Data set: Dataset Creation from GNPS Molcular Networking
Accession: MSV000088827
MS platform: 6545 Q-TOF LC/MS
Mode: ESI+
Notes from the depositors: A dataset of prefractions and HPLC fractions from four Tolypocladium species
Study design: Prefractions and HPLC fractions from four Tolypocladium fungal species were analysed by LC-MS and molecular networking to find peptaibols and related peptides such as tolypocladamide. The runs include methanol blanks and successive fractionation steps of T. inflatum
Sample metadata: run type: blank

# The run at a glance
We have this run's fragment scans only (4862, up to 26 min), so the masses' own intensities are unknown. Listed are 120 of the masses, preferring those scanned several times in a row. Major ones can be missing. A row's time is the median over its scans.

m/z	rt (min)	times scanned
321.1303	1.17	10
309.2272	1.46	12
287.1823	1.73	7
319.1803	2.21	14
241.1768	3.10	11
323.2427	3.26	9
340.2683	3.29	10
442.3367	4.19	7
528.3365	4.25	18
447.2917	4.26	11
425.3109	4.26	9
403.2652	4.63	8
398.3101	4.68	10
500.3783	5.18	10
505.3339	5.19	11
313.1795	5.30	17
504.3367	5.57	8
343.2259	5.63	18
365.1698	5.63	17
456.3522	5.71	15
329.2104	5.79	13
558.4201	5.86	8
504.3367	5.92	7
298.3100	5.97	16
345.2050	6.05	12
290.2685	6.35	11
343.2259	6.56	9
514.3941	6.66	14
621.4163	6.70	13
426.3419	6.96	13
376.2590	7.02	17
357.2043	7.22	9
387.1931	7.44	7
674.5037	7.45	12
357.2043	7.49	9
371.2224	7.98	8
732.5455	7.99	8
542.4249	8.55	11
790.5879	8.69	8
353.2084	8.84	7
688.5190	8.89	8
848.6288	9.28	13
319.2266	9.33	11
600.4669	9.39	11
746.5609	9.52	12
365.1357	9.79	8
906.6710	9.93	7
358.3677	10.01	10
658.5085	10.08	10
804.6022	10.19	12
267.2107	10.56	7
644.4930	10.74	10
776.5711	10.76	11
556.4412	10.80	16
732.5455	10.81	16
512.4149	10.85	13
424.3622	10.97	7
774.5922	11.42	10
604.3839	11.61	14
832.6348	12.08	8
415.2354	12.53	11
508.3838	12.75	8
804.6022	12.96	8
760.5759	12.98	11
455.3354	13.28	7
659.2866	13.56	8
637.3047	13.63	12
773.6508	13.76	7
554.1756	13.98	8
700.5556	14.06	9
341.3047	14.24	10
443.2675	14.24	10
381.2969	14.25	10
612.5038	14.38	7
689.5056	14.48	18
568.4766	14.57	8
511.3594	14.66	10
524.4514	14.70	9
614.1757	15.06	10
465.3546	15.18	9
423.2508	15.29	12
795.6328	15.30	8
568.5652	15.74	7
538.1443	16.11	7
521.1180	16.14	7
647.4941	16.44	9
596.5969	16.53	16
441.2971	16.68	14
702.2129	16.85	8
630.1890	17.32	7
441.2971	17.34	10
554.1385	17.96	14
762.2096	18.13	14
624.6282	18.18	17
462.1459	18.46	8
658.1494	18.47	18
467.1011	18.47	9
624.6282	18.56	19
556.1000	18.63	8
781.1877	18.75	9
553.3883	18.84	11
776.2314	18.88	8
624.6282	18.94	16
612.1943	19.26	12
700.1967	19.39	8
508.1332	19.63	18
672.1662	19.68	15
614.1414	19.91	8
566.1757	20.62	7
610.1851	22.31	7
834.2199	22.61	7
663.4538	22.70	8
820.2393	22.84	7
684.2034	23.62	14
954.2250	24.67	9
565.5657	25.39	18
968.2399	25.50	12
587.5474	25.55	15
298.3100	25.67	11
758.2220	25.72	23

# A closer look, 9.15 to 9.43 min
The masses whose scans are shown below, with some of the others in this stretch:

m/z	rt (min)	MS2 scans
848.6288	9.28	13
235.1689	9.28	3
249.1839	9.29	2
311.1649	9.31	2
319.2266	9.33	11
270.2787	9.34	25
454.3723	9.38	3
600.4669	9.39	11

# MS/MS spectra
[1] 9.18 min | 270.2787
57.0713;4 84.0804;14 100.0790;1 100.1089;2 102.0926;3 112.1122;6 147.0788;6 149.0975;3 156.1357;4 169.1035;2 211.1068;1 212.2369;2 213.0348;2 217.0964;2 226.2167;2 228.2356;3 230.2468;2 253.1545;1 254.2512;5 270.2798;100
Ion formula probably C17H36NO+.

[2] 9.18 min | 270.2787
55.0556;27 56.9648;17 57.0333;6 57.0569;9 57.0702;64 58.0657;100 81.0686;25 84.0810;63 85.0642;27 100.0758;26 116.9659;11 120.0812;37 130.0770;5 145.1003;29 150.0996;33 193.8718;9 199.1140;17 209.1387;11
Ion formula probably C17H36NO+. Confidence 0.79.
Fragment ions: 100.0758 = C5H10NO+; 85.0642 = C5H9O+; 84.0810 = C5H10N+; 58.0657 = C3H8N+; 57.0702 = C4H9+; 57.0333 = C3H5O+

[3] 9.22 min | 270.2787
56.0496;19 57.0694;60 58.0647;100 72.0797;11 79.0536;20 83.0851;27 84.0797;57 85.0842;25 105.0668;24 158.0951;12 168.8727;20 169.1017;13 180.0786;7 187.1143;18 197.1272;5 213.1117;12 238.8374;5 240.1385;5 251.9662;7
Ion formula probably C17H36NO+. Confidence 0.82.
Fragment ions: 84.0797 = C5H10N+; 83.0851 = C6H11+; 79.0536 = C6H7+; 72.0797 = C4H10N+; 58.0647 = C3H8N+; 57.0694 = C4H9+; 56.0496 = C3H6N+

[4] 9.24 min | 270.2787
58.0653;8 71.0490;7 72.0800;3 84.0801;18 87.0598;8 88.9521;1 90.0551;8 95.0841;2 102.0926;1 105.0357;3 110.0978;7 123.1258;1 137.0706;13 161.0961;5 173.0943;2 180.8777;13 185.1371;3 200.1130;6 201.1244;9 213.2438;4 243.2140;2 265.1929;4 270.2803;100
Ion formula probably C17H36NO+.

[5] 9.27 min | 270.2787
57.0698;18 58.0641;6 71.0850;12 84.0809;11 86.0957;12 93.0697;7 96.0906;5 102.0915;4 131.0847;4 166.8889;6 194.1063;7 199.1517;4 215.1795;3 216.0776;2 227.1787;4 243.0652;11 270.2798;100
Composition C17H36NO+; not identified further. Confidence 0.99.
Fragment ions: 270.2798 = precursor; 102.0915 = C5H12NO+; 93.0697 = C7H9+; 86.0957 = C5H12N+; 84.0809 = C5H10N+; 71.0850 = C5H11+; 58.0641 = C3H8N+; 57.0698 = C4H9+

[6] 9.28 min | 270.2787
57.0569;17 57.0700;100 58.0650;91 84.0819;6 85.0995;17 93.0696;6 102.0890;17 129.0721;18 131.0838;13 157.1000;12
Composition C17H36NO+; not identified further. Confidence 1.00.
Fragment ions: 93.0696 = C7H9+; 58.0650 = C3H8N+; 57.0700 = C4H9+

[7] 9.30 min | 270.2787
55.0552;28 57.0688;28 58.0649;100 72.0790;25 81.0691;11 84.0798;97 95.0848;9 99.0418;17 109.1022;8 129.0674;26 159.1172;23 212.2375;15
Composition C17H36NO+; not identified further. Confidence 1.00.
Fragment ions: 212.2375 = C14H30N+ loss of C3H6O; 95.0848 = C7H11+; 84.0798 = C5H10N+; 81.0691 = C6H9+; 58.0649 = C3H8N+; 57.0688 = C4H9+; 55.0552 = C4H7+

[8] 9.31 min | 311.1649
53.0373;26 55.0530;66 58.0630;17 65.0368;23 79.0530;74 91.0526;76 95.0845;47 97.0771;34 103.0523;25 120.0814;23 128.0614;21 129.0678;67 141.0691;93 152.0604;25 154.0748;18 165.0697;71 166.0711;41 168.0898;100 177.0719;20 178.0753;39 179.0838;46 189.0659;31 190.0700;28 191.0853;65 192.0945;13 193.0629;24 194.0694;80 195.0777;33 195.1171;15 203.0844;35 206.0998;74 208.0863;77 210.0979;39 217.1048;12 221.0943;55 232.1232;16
Fragments with one fitting formula: 141.0691 C11H9+, 120.0814 C8H10N+. Possible markers: 120.0814 (phenylalanine immonium). Formula: undetermined. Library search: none.

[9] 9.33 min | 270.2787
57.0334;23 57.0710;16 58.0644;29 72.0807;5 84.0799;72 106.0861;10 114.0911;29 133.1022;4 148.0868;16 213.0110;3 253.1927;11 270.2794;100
Composition C17H36NO+; not identified further. Confidence 0.97.
Fragment ions: 270.2794 = precursor; 114.0911 = C6H12NO+; 84.0799 = C5H10N+; 72.0807 = C4H10N+; 58.0644 = C3H8N+; 57.0334 = C3H5O+

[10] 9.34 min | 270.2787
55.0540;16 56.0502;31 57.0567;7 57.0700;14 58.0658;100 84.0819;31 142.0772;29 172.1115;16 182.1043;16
Composition C17H36NO+; not identified further. Confidence 1.00.
Fragment ions: 58.0658 = C3H8N+; 57.0700 = C4H9+; 56.0502 = C3H6N+; 55.0540 = C4H7+

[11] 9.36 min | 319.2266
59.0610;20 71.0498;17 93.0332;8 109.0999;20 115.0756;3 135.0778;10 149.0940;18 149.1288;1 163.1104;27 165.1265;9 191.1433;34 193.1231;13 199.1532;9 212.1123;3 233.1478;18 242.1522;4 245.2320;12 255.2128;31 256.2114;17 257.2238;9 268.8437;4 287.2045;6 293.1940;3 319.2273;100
Ion formula probably C20H31O3+.

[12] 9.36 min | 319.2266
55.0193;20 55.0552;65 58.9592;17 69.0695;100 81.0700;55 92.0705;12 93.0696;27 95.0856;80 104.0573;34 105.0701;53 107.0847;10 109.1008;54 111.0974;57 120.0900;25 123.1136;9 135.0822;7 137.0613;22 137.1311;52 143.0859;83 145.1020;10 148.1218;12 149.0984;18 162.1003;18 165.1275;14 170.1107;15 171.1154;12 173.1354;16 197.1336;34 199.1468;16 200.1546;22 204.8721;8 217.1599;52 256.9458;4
C20H31O3+; most likely C20H30O3 as [M+H]+. No structure assigned. Confidence 0.77.
Fragment ions: 200.1546 = C15H20+•; 199.1468 = C15H19+; 165.1275 = C11H17O+; 145.1020 = C11H13+; 143.0859 = C11H11+; 109.1008 = C8H13+; 107.0847 = C8H11+; 105.0701 = C8H9+; 95.0856 = C7H11+; 93.0696 = C7H9+; 81.0700 = C6H9+; 69.0695 = C5H9+

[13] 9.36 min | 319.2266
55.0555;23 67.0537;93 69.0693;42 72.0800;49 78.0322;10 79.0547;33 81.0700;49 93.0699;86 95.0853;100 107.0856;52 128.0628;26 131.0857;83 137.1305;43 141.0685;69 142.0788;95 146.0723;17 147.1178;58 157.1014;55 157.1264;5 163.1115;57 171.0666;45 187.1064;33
Composition C20H31O3+; not identified further. Confidence 0.99.
Fragment ions: 163.1115 = C11H15O+; 157.1014 = C12H13+; 146.0723 = C10H10O+•; 131.0857 = C10H11+; 128.0628 = C10H8+•; 107.0856 = C8H11+; 95.0853 = C7H11+; 93.0699 = C7H9+; 81.0700 = C6H9+; 79.0547 = C6H7+; 69.0693 = C5H9+; 67.0537 = C5H7+

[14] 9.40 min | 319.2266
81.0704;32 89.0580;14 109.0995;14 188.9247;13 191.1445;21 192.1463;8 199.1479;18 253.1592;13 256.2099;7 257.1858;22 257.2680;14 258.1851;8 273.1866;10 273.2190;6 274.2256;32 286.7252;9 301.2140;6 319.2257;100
Ion formula probably C20H31O3+.

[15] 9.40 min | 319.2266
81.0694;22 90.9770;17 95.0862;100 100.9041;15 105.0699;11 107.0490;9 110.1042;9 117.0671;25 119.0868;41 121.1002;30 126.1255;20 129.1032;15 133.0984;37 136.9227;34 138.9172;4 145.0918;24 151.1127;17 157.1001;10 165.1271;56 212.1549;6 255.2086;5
Fragments with one fitting formula: 157.1001 C12H13+, 105.0699 C8H9+, 95.0862 C7H11+, 81.0694 C6H9+. Formula: undetermined. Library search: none.

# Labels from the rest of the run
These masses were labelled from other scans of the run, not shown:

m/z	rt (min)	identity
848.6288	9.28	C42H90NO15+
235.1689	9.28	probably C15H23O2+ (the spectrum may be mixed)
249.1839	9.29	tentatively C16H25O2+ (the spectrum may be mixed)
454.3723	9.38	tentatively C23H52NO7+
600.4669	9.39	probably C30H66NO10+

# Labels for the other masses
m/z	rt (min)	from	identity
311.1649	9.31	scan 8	unknown
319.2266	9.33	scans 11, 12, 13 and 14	probably C20H30O3 [M+H]+
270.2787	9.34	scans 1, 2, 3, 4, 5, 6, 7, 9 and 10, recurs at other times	tentatively C17H36NO+ (perhaps background, or a peak's tail)